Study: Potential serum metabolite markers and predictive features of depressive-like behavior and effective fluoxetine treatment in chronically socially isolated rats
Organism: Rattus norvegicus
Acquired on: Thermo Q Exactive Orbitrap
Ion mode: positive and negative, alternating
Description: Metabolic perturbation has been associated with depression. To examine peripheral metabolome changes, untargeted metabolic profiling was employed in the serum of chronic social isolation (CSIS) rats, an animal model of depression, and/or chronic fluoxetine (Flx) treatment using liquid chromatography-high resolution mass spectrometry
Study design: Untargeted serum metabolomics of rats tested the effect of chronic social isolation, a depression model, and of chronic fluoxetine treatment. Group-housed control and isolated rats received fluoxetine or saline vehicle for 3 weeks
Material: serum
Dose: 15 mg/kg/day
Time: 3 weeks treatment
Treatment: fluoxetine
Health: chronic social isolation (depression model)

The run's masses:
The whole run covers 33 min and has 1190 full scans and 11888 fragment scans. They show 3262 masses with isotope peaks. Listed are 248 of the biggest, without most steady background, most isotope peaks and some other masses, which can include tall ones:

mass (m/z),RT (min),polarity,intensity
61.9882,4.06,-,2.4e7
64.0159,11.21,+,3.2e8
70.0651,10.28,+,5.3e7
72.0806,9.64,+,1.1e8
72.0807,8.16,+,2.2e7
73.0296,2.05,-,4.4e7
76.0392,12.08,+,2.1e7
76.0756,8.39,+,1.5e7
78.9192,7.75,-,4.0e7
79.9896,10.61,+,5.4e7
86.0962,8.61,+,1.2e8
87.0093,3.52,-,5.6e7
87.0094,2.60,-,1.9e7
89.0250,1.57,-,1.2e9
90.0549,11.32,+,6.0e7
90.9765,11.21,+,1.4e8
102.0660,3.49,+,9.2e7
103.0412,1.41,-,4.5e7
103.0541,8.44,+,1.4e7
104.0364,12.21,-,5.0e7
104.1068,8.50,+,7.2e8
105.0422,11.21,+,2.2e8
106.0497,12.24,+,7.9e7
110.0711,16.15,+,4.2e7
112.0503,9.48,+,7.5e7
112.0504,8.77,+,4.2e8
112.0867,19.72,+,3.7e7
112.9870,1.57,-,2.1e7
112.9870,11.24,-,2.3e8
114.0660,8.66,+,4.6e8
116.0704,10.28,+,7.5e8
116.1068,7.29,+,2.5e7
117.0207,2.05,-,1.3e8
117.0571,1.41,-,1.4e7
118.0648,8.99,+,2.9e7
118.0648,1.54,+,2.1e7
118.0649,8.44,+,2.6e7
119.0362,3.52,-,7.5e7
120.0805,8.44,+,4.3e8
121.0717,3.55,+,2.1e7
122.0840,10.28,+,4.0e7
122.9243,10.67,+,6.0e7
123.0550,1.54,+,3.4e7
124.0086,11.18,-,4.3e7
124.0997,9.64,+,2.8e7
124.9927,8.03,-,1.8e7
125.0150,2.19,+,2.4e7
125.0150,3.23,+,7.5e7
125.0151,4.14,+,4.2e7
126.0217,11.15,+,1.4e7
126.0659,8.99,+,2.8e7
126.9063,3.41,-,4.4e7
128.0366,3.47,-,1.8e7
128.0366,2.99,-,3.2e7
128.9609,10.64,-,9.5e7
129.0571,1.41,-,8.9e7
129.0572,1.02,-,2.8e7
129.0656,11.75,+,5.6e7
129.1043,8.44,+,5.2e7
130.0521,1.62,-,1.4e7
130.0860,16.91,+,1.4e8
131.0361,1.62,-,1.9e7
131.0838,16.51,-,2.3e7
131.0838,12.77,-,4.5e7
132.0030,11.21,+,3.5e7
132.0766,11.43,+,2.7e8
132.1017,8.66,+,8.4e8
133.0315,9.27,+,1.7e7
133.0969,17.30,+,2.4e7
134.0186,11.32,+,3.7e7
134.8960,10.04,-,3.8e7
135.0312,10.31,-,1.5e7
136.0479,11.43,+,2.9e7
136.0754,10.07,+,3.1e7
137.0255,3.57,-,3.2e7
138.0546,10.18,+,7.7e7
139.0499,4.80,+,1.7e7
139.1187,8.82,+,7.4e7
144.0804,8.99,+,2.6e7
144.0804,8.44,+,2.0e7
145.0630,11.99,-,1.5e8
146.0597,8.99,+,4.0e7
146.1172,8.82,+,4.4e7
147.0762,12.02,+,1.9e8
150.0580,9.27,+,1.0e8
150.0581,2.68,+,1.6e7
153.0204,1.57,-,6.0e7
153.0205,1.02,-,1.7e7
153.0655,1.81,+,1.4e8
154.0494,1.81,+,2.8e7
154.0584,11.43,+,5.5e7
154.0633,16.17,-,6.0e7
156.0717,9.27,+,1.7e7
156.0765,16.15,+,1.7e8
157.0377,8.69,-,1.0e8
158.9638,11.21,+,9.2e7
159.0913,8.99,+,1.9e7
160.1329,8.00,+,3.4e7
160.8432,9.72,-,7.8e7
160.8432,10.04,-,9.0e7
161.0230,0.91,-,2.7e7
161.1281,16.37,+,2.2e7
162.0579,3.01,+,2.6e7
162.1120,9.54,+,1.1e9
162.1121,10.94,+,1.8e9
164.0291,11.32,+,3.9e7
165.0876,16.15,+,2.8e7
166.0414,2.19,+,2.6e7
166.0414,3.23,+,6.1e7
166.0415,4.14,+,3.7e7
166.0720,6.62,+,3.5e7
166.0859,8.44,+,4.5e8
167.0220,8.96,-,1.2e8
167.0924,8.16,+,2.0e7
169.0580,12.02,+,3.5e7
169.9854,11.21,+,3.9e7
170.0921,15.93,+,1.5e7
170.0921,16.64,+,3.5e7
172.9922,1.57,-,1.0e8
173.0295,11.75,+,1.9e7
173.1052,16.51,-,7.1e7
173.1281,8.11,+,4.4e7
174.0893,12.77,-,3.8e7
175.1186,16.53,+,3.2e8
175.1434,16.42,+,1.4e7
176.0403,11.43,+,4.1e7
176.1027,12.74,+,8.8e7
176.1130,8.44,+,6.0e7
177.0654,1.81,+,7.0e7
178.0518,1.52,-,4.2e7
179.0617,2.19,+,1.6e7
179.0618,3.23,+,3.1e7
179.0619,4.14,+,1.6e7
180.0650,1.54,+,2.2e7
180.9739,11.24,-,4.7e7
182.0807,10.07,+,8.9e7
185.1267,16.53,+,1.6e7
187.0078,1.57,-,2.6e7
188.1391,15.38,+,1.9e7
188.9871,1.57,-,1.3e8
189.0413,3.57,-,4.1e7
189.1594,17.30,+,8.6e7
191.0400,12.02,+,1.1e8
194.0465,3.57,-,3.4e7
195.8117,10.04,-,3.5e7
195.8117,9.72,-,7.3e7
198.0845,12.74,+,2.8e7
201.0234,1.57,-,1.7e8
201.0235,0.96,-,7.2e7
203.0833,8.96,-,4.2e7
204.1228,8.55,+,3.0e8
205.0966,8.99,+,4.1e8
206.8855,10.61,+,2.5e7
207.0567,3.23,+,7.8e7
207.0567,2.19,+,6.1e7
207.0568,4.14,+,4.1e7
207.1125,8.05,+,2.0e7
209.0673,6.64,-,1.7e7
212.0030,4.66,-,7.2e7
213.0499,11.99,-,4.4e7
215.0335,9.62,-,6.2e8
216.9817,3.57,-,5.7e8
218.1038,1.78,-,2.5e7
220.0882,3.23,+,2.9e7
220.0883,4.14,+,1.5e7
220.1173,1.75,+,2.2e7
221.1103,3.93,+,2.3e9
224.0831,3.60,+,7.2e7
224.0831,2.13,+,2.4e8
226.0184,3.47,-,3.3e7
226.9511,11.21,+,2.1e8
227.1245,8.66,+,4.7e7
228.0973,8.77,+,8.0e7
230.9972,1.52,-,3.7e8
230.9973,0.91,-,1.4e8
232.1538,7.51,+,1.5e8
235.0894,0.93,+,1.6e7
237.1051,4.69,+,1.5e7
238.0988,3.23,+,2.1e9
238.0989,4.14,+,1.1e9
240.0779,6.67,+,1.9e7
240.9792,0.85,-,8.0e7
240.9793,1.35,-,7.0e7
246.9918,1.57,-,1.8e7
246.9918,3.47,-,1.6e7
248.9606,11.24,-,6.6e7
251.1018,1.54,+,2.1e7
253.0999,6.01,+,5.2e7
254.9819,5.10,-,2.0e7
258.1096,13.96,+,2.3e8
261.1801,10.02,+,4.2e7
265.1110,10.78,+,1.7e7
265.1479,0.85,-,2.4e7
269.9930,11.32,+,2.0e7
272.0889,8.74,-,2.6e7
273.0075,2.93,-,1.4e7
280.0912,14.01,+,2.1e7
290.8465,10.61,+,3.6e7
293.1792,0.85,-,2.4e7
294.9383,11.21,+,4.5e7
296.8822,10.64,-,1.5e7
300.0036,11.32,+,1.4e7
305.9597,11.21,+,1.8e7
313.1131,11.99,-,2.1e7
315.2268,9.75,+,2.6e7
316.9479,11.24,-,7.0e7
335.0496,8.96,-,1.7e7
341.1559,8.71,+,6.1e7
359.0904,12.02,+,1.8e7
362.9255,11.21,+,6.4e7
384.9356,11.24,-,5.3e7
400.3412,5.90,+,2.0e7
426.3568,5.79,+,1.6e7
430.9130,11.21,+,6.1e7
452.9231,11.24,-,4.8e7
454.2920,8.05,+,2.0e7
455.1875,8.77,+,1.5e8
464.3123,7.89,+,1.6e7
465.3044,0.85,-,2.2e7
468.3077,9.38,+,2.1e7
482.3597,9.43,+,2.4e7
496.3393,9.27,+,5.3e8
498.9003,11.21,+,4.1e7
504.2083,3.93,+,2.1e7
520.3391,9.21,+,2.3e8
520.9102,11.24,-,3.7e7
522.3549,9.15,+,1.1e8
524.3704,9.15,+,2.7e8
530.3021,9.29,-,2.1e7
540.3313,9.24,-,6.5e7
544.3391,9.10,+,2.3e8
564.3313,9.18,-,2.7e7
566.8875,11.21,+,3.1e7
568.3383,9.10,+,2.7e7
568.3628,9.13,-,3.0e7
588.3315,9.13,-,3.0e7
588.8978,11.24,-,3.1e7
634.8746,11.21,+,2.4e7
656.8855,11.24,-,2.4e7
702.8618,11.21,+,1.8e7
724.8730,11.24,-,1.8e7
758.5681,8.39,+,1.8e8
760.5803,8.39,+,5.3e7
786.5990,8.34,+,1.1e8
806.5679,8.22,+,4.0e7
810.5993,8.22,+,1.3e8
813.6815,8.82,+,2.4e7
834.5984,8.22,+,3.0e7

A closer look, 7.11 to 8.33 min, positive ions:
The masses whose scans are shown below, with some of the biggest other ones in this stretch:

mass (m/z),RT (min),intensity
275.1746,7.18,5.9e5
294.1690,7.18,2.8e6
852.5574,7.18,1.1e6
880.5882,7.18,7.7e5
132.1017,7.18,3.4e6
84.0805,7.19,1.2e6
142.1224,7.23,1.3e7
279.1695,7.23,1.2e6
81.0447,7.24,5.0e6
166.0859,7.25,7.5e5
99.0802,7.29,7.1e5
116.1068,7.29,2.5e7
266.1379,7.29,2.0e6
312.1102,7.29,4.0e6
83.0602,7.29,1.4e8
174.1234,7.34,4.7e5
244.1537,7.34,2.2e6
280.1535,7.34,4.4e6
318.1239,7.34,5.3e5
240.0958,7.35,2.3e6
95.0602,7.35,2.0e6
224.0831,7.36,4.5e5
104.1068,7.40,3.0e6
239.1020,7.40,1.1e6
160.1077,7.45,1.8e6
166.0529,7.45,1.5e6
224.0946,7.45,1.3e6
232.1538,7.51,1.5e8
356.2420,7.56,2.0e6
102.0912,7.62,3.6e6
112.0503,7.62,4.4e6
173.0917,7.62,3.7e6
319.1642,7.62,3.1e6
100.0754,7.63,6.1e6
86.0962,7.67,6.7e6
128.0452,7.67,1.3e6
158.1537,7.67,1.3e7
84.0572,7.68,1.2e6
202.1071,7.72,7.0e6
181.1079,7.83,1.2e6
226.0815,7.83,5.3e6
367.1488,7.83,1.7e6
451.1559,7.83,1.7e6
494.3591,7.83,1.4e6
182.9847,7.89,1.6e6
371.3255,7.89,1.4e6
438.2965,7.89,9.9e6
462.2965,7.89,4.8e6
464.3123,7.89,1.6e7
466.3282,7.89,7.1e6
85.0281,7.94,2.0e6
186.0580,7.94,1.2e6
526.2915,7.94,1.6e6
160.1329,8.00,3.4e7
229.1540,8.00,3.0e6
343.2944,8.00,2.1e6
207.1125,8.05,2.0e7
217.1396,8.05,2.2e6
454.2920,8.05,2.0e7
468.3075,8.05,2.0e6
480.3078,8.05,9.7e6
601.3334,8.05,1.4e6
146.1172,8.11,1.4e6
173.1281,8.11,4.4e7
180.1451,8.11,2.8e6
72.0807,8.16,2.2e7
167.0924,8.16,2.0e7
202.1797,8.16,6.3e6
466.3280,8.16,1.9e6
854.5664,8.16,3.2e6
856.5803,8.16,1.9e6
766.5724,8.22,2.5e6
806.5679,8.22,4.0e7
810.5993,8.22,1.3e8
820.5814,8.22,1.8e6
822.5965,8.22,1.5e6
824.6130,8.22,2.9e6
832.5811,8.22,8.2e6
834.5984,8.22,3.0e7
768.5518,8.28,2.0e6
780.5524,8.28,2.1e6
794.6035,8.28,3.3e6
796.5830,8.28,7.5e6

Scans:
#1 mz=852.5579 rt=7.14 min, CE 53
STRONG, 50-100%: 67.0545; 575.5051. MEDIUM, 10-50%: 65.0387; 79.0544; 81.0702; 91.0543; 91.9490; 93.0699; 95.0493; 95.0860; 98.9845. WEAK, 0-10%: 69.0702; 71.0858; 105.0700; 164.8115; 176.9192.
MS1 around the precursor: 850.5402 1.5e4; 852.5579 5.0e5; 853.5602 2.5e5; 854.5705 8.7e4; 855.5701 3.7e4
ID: PI 34:2, C43H79O13P, [M+NH4]+; phosphatidylinositol by its class-specific fragments.
Peak formulas, by exact mass: 575.5051: C37H67O4+; 105.0700: C8H9+; 98.9845: H4O4P+; 95.0860: C7H11+; 95.0493: C6H7O+; 93.0699: C7H9+; 91.0543: C7H7+; 81.0702: C6H9+; 79.0544: C6H7+; 71.0858: C5H11+; 69.0702: C5H9+; 67.0545: C5H7+; 65.0387: C5H5+

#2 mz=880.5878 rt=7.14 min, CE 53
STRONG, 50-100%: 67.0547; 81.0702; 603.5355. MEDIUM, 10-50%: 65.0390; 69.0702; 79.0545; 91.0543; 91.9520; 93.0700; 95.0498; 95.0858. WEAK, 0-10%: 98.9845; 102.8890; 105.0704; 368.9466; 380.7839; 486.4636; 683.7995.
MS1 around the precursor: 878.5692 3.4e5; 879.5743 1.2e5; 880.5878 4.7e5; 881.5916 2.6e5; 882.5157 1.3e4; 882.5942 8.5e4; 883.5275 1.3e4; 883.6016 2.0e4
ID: Lipid: PI 36:2 (C45H83O13P, [M+NH4]+).
Peak formulas, by exact mass: 603.5355: C39H71O4+; 105.0704: C8H9+; 98.9845: H4O4P+; 95.0858: C7H11+; 95.0498: C6H7O+; 93.0700: C7H9+; 91.0543: C7H7+; 81.0702: C6H9+; 79.0545: C6H7+; 69.0702: C5H9+; 67.0547: C5H7+; 65.0390: C5H5+

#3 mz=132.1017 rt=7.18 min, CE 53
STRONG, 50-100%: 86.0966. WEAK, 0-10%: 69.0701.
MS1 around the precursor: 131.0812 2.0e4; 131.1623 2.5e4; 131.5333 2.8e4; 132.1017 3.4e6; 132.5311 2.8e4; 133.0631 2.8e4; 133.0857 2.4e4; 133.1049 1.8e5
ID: C6H14NO2+; most likely C6H13NO2 as [M+H]+. No structure assigned. Likely class: Carboxylic acids and derivatives.
Peak formulas, by exact mass: 86.0966: C5H12N+; 69.0701: C5H9+

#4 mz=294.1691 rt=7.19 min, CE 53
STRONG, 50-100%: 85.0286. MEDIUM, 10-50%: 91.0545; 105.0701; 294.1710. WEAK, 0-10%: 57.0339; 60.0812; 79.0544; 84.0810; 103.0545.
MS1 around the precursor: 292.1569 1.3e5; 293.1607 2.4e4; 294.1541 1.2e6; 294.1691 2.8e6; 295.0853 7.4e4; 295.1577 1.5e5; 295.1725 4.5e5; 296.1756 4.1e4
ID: Composition C16H24NO4+; not identified further. Likely class: Fatty Acyls.
Peak formulas, by exact mass: 294.1710: C16H24NO4+ precursor; 105.0701: C8H9+; 103.0545: C8H7+; 91.0545: C7H7+; 85.0286: C4H5O2+; 84.0810: C5H10N+; 79.0544: C6H7+; 60.0812: C3H10N+; 57.0339: C3H5O+

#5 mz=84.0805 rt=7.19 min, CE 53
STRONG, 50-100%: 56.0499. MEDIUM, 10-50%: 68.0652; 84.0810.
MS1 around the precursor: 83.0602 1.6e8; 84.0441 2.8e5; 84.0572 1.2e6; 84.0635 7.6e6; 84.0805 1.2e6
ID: Composition C5H10N+; not identified further. A better scan would help confirm this. The spectrum may be mixed.
Peak formulas, by exact mass: 84.0810: C5H10N+ precursor; 56.0499: C3H6N+
Chance of each structure for C5H9N [M+H]+: Pentanenitrile, CCCCC#N 0.13; 2-Methylbutyronitrile, CCC(C)C#N 0.05; 1-methyl-1-azaspiro[2.2]pentane, CN1CC12CC2 0.03; none of these 0.79

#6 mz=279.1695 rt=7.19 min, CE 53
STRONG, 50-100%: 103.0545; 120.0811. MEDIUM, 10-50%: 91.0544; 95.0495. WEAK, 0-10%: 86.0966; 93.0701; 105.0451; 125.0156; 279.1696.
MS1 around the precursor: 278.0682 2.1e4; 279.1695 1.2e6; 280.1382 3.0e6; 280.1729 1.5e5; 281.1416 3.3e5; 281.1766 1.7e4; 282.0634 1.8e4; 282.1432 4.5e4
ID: [M+H]+ of C15H22N2O3; a weak lead is 2-[[(2S)-2-amino-3-phenylpropanoyl]amino]hexanoic acid, CCCCC(NC(=O)C(N)Cc1ccccc1)C(=O)O or something close to it. Likely class: Carboxylic acids and derivatives.
Peak formulas, by exact mass: 279.1696: C15H23N2O3+ precursor; 120.0811: C8H10N+; 105.0451: C6H5N2+; 103.0545: C8H7+; 95.0495: C6H7O+; 93.0701: C7H9+; 91.0544: C7H7+; 86.0966: C5H12N+

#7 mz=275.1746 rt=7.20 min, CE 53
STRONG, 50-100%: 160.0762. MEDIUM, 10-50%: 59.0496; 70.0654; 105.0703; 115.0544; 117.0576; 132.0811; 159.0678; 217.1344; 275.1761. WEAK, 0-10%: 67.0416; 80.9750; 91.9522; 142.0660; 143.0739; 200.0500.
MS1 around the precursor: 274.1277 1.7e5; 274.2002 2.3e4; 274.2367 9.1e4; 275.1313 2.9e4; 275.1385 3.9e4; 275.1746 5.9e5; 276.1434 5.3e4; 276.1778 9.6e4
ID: Composition C16H23N2O2+; not identified further. Likely class: Indoles and derivatives.
Peak formulas, by exact mass: 275.1761: C16H23N2O2+ precursor; 217.1344: C13H17N2O+; 160.0762: C10H10NO+; 159.0678: C10H9NO+•; 142.0660: C10H8N+; 132.0811: C9H10N+; 117.0576: C8H7N+•; 115.0544: C9H7+; 105.0703: C8H9+; 70.0654: C4H8N+; 59.0496: C3H7O+

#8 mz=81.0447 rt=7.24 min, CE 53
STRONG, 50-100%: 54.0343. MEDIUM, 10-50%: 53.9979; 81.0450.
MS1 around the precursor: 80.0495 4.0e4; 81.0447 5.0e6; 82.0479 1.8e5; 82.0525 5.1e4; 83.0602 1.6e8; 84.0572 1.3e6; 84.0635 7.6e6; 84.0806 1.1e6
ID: C4H5N2+; most likely C4H4N2 as [M+H]+. No structure assigned.
Peak formulas, by exact mass: 81.0450: C4H5N2+ precursor; 54.0343: C3H4N+
Chance of each structure for C4H4N2 [M+H]+: Pyrimidine, c1cncnc1 0.29; Pyridazine, c1ccnnc1 0.07; Pyrazine, c1cnccn1 0.07; none of these 0.57

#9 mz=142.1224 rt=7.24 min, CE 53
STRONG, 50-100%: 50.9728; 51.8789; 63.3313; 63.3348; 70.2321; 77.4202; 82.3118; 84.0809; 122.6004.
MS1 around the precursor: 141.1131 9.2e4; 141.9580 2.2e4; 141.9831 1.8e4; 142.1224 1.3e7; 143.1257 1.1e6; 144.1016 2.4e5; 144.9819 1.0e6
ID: Composition C8H16NO+; not identified further. A better scan would help confirm this. Some main peaks are unassigned, so the spectrum may be mixed.

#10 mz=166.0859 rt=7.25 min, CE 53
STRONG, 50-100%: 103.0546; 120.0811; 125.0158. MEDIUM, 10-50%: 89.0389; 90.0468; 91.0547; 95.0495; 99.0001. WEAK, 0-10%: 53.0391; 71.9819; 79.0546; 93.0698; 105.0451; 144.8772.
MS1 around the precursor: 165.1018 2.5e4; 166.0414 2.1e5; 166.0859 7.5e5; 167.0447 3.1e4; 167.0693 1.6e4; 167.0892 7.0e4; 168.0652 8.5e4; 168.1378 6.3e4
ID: Likely Phenylalanine, NC(Cc1ccccc1)C(=O)O or a close isomer (C9H11NO2, [M+H]+).
Peak formulas, by exact mass: 120.0811: C8H10N+; 103.0546: C8H7+; 95.0495: C6H7O+; 93.0698: C7H9+; 91.0547: C7H7+; 90.0468: C7H6+•; 89.0389: C7H5+; 79.0546: C6H7+; 53.0391: C4H5+
Chance of each structure for C9H11NO2 [M+H]+: Phenylalanine, NC(Cc1ccccc1)C(=O)O 0.46; none of these 0.54

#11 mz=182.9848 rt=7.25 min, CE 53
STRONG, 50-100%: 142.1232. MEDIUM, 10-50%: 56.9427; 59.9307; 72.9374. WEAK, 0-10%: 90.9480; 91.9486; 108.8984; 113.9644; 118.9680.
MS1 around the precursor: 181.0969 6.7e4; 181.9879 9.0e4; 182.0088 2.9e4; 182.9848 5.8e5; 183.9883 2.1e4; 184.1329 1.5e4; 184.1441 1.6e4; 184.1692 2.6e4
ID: Likely inorganic or metal-containing ion.

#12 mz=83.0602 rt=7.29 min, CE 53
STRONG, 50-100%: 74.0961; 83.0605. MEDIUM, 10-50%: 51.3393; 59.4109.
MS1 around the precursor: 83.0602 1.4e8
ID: Composition C4H7N2+; not identified further. A better scan would help confirm this.

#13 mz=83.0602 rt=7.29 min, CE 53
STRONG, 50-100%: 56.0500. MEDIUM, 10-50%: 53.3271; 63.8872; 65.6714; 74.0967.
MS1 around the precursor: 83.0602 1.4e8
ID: C4H7N2+; most likely C4H6N2 as [M+H]+. No structure assigned.
Peak formulas, by exact mass: 56.0500: C3H6N+
Chance of each structure for C4H6N2 [M+H]+: Fomepizole, Cc1cn[nH]c1 0.38; 1-Methylimidazole, Cn1ccnc1 0.13; 4-methylimidazole, Cc1cnc[nH]1 0.06; none of these 0.43

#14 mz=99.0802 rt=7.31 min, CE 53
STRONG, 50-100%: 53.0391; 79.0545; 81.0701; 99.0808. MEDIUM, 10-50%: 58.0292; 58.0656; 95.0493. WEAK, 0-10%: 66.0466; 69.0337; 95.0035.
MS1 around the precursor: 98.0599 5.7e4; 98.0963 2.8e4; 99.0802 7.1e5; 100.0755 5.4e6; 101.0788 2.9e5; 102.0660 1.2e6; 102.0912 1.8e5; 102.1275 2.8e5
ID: C6H11O+; most likely C6H10O as [M+H]+. No structure assigned.

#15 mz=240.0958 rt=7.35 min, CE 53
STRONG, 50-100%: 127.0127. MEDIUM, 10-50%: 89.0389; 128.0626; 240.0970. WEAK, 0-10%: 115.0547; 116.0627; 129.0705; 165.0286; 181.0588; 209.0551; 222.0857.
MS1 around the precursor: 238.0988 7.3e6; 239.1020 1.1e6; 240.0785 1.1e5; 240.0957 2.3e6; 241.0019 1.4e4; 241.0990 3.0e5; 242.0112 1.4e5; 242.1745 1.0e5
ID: Composition C13H17ClNO+; not identified further. The selected precursor is its M+2 isotope peak.

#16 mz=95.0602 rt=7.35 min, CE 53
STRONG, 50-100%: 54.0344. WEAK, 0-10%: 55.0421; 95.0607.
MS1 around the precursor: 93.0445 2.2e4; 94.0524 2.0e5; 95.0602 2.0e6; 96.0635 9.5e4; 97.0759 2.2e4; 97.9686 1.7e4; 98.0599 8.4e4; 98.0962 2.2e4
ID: Composition C5H7N2+; not identified further.
Peak formulas, by exact mass: 95.0607: C5H7N2+ precursor; 54.0344: C3H4N+

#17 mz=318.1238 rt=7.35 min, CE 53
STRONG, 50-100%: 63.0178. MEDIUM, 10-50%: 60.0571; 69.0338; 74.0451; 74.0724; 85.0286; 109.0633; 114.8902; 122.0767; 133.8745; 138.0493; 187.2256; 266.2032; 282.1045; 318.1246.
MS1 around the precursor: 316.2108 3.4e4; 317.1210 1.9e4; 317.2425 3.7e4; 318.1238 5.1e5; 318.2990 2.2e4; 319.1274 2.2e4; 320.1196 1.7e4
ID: Precursor loses 2 H2O to 282.1045.

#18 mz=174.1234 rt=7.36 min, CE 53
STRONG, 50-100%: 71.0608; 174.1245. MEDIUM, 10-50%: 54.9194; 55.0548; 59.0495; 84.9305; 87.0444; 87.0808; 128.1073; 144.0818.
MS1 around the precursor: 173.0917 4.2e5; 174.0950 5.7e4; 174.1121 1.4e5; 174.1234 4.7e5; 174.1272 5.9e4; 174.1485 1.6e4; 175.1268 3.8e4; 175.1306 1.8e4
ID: Composition C7H16N3O2+; not identified further.
Peak formulas, by exact mass: 174.1245: C7H16N3O2+ precursor; 87.0808: C5H11O+; 87.0444: C4H7O2+; 71.0608: C3H7N2+; 59.0495: C3H7O+; 55.0548: C4H7+

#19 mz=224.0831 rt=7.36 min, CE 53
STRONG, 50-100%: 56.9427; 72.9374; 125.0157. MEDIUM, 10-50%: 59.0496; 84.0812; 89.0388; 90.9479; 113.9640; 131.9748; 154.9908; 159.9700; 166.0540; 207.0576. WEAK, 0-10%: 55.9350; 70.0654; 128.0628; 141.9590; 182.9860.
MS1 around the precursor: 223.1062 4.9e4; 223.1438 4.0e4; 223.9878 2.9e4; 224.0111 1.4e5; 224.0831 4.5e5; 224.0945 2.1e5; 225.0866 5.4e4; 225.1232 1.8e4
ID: Precursor loses NH3 to 207.0576.

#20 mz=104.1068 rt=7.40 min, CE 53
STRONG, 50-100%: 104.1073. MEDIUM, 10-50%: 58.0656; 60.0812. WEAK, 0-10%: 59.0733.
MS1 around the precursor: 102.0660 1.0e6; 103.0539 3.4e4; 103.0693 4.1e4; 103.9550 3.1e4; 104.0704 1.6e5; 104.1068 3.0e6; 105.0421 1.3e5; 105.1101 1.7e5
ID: [M]+ of C5H14NO; a weak lead is Choline, C[N+](C)(C)CCO or something close to it. Likely class: Organonitrogen compounds.
Peak formulas, by exact mass: 104.1073: C5H14NO+ precursor; 60.0812: C3H10N+; 58.0656: C3H8N+
Chance of each structure for C5H14NO [M]+: Choline, C[N+](C)(C)CCO 0.47; none of these 0.53

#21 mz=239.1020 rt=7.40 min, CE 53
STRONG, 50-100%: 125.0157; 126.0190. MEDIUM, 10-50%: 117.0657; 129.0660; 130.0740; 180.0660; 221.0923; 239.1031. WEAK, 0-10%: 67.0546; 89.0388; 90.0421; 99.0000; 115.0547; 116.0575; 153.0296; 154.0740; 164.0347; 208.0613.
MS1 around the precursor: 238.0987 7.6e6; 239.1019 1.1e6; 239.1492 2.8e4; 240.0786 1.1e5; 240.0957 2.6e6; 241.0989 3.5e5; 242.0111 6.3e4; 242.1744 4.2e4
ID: Composition C13H17ClNO+; not identified further. The selected precursor is its M+1 isotope peak.

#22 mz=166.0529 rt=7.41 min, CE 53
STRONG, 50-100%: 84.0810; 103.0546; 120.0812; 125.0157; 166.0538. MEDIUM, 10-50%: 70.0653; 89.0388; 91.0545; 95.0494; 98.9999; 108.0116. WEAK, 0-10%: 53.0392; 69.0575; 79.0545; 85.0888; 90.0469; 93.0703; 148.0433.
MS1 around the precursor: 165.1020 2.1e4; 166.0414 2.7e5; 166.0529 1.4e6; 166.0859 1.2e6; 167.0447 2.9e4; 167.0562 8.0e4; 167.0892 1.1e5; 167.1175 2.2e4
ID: Tentative composition C5H12NO3S+. This spectrum alone may not be enough to confirm it. Some main peaks are unassigned, so the spectrum may be mixed. The spectrum may be mixed.

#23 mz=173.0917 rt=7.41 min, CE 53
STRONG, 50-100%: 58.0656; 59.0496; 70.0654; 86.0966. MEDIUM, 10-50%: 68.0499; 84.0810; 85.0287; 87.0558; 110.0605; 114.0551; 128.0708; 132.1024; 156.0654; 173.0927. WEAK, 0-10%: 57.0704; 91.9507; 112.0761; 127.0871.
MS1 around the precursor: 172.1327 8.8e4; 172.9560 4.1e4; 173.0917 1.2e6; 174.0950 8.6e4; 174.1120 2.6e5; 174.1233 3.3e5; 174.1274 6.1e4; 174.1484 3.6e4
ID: Tentatively prop-2-enyl (2S)-2,4-diamino-4-oxobutanoate, C=CCOC(=O)C(N)CC(N)=O (C7H12N2O3, [M+H]+).
Peak formulas, by exact mass: 173.0927: C7H13N2O3+ precursor; 156.0654: C7H10NO3+; 128.0708: C6H10NO2+; 127.0871: C6H11N2O+; 114.0551: C5H8NO2+; 112.0761: C6H10NO+; 110.0605: C6H8NO+; 87.0558: C3H7N2O+; 86.0966: C5H12N+; 85.0287: C4H5O2+; 84.0810: C5H10N+; 70.0654: C4H8N+; 68.0499: C4H6N+; 59.0496: C3H7O+; 58.0656: C3H8N+; 57.0704: C4H9+
Chance of each structure for C7H12N2O3 [M+H]+: prop-2-enyl (2S)-2,4-diamino-4-oxobutanoate, C=CCOC(=O)C(N)CC(N)=O 0.54; 4-amino-4-oxo-2-(prop-2-enylamino)butanoic acid, C=CCNC(CC(N)=O)C(=O)O 0.04; none of these 0.42

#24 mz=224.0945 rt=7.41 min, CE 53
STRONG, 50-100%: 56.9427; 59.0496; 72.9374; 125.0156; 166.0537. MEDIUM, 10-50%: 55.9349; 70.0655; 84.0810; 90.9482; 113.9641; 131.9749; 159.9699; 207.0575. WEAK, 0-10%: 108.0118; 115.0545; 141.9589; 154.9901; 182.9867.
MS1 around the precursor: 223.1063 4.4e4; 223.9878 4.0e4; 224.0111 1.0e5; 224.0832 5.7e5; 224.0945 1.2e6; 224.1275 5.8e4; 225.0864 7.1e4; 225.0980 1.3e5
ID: Unknown.

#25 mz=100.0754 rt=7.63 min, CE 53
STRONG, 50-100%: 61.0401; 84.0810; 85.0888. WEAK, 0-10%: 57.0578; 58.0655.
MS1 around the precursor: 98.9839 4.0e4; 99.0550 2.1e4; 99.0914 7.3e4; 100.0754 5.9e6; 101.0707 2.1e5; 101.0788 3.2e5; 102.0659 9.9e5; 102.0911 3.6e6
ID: Tentative composition C5H10NO+. May be an in-source fragment. Some main peaks are unassigned, so the spectrum may be mixed.

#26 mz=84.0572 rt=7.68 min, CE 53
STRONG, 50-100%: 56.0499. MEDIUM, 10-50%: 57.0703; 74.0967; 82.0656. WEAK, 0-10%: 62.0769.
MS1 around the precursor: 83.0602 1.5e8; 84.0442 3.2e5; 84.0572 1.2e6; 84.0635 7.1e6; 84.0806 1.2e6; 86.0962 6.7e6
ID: Unknown. The spectrum may be mixed.

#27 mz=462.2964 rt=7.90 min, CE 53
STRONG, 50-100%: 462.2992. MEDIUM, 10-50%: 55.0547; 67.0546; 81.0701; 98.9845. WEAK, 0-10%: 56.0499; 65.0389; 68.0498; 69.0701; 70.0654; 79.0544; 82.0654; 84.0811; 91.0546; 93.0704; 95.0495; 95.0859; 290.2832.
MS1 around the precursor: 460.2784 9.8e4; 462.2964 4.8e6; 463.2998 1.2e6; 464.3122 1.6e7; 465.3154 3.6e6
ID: Tentative composition C23H45NO6P+. Another ion of the same compound would help confirm this.
Peak formulas, by exact mass: 462.2992: C23H45NO6P+ precursor; 98.9845: H4O4P+; 95.0859: C7H11+; 95.0495: C6H7O+; 93.0704: C7H9+; 91.0546: C7H7+; 84.0811: C5H10N+; 82.0654: C5H8N+; 81.0701: C6H9+; 79.0544: C6H7+; 70.0654: C4H8N+; 69.0701: C5H9+; 68.0498: C4H6N+; 67.0546: C5H7+; 65.0389: C5H5+; 56.0499: C3H6N+; 55.0547: C4H7+

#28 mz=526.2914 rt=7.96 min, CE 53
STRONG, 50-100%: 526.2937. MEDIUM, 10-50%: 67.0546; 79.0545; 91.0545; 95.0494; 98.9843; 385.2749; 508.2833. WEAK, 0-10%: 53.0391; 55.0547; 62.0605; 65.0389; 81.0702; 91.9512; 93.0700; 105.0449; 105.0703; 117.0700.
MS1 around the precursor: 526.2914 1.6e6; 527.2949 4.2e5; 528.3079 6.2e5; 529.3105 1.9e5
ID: Level 3: LPE 22:6 | C27H44NO7P | [M+H]+. The chain is known only by its carbons and double bonds.
Peak formulas, by exact mass: 526.2937: C27H45NO7P+ precursor; 508.2833: C27H43NO6P+; 385.2749: C25H37O3+; 117.0700: C9H9+; 105.0703: C8H9+; 98.9843: H4O4P+; 95.0494: C6H7O+; 93.0700: C7H9+; 91.0545: C7H7+; 81.0702: C6H9+; 79.0545: C6H7+; 67.0546: C5H7+; 65.0389: C5H5+; 62.0605: C2H8NO+; 55.0547: C4H7+; 53.0391: C4H5+

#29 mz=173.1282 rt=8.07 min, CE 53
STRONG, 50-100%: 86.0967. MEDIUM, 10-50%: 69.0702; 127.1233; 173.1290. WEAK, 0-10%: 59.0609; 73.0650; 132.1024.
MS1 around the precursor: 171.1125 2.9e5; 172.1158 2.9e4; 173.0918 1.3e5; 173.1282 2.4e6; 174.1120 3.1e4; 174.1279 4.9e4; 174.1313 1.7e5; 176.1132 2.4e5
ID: C8H17N2O2+; most likely C8H16N2O2 as [M+H]+. No structure assigned. Likely class: Carboxylic acids and derivatives.
Peak formulas, by exact mass: 173.1290: C8H17N2O2+ precursor; 132.1024: C6H14NO2+; 127.1233: C7H15N2+; 86.0967: C5H12N+; 73.0650: C4H9O+; 69.0702: C5H9+; 59.0609: C2H7N2+
Chance of each structure for C8H16N2O2 [M+H]+: CC(N)=NC(CC(C)C)C(=O)O (in silico) 0.13; none of these 0.87

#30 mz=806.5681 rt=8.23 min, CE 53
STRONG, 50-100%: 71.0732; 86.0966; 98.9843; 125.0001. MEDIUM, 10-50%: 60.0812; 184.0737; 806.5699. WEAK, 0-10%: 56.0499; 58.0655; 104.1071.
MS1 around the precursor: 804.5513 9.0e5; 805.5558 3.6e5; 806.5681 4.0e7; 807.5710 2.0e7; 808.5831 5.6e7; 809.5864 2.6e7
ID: [M+H]+ of PC 38:6, C46H80NO8P.
Peak formulas, by exact mass: 806.5699: C46H81NO8P+ precursor; 184.0737: C5H15NO4P+; 125.0001: C2H6O4P+; 104.1071: C5H14NO+; 98.9843: H4O4P+; 86.0966: C5H12N+; 60.0812: C3H10N+; 58.0655: C3H8N+; 56.0499: C3H6N+

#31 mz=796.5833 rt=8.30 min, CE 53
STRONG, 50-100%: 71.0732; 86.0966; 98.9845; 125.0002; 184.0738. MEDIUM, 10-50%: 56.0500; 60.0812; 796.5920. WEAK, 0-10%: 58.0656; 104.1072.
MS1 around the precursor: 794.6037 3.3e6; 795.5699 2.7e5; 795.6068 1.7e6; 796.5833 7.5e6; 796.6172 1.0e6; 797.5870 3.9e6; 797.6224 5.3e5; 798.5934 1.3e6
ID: Composition C45H83NO8P+; not identified further. Likely class: Glycerophospholipids.
Peak formulas, by exact mass: 796.5920: C45H83NO8P+ precursor; 184.0738: C5H15NO4P+; 125.0002: C2H6O4P+; 104.1072: C5H14NO+; 98.9845: H4O4P+; 86.0966: C5H12N+; 60.0812: C3H10N+; 58.0656: C3H8N+; 56.0500: C3H6N+

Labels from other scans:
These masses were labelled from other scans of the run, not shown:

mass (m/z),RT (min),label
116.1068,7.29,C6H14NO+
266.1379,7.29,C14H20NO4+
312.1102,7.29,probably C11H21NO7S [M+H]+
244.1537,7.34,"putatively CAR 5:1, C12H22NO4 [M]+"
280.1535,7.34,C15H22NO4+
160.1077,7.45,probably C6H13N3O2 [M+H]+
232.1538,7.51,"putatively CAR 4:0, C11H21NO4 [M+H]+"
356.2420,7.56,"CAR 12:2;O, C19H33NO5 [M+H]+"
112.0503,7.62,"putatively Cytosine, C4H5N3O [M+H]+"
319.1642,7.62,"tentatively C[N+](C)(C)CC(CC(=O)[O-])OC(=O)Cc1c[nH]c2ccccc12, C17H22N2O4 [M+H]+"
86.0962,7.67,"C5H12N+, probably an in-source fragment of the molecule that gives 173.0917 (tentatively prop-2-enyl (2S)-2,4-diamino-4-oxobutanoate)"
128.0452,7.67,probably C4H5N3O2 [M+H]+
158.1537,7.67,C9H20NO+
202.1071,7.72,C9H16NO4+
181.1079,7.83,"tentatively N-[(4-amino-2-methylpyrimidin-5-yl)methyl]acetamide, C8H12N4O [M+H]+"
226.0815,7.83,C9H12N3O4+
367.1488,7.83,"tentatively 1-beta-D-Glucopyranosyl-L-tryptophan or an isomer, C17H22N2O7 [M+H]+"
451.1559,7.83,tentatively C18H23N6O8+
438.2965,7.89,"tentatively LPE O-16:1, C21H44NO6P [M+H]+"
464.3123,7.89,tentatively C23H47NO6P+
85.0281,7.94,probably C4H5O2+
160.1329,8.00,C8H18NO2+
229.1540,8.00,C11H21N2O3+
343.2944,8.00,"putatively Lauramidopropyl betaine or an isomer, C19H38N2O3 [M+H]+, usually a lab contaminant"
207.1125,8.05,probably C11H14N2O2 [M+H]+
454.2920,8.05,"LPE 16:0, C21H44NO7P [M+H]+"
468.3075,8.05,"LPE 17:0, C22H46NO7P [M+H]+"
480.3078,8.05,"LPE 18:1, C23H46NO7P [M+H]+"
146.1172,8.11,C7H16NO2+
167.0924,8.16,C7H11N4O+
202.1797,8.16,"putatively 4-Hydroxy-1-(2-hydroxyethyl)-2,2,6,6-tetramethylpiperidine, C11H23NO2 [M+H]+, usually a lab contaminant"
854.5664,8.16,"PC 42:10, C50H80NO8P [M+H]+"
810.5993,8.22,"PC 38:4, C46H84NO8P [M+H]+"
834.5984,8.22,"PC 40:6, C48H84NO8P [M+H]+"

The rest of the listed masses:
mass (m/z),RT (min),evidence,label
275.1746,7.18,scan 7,C16H23N2O2+
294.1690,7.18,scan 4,C16H24NO4+
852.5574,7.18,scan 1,"PI 34:2, C43H79O13P [M+NH4]+"
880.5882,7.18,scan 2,"PI 36:2, C45H83O13P [M+NH4]+"
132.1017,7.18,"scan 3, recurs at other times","probably C6H13NO2 [M+H]+ (perhaps background, or a peak's tail)"
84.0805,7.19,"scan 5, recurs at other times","probably C5H10N+ (the spectrum may be mixed) (perhaps background, or a peak's tail)"
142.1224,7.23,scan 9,probably C8H16NO+ (the spectrum may be mixed)
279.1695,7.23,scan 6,"tentatively 2-[[(2S)-2-amino-3-phenylpropanoyl]amino]hexanoic acid or an isomer, C15H22N2O3 [M+H]+"
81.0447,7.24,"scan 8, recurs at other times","probably C4H4N2 [M+H]+ (perhaps background, or a peak's tail)"
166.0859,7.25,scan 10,"likely Phenylalanine or an isomer, C9H11NO2 [M+H]+"
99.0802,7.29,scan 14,probably C6H10O [M+H]+
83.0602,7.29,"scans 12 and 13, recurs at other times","probably C4H6N2 [M+H]+ (perhaps background, or a peak's tail)"
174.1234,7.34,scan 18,C7H16N3O2+
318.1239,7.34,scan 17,unknown
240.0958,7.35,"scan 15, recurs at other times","perhaps an isotope peak of C13H17ClNO+ (perhaps background, or a peak's tail)"
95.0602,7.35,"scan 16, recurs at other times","C5H7N2+ (perhaps background, or a peak's tail)"
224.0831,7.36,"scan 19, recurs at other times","unknown (perhaps background, or a peak's tail)"
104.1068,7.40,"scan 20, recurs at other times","tentatively Choline or an isomer, C5H14NO [M]+ (perhaps background, or a peak's tail)"
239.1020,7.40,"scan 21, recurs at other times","perhaps an isotope peak of C13H17ClNO+ (perhaps background, or a peak's tail)"
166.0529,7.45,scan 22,tentatively C5H12NO3S+ (the spectrum may be mixed)
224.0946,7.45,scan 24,unknown
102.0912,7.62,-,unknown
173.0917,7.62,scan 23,"tentatively prop-2-enyl (2S)-2,4-diamino-4-oxobutanoate, C7H12N2O3 [M+H]+"
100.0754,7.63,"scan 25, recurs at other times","tentatively C5H10NO+ (the spectrum may be mixed) (perhaps background, or a peak's tail)"
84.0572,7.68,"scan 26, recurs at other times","unknown (perhaps background, or a peak's tail)"
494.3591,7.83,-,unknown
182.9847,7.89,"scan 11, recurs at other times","probably an inorganic or metal-containing ion (perhaps background, or a peak's tail)"
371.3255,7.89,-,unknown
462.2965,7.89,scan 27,tentatively C23H45NO6P+
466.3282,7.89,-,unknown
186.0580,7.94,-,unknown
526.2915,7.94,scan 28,"LPE 22:6, C27H44NO7P [M+H]+"
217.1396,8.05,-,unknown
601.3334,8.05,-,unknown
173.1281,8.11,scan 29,probably C8H16N2O2 [M+H]+
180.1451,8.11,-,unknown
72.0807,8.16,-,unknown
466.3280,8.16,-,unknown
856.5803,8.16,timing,probably [M+Na]+ of the molecule that gives 834.5984 (PC 40:6)
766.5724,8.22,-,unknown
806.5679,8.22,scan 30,"PC 38:6, C46H80NO8P [M+H]+"
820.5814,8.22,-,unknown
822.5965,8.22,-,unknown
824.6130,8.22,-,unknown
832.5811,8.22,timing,probably [M+Na]+ of the molecule that gives 810.5993 (PC 38:4)
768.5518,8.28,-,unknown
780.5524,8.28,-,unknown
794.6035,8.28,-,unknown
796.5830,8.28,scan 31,C45H83NO8P+

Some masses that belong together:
- At 7.62 min, 2 masses probably come from one molecule, tentatively prop-2-enyl (2S)-2,4-diamino-4-oxobutanoate (C7H12N2O3): 173.0917 [M+H]+ and 86.0962 fragment.
- At 8.22 min, 2 masses probably come from one molecule, PC 38:4 (C46H84NO8P): 810.5993 [M+H]+ and 832.5811 [M+Na]+.
- At 8.22 min, 2 masses probably come from one molecule, PC 40:6 (C48H84NO8P): 834.5984 [M+H]+ and 856.5803 [M+Na]+.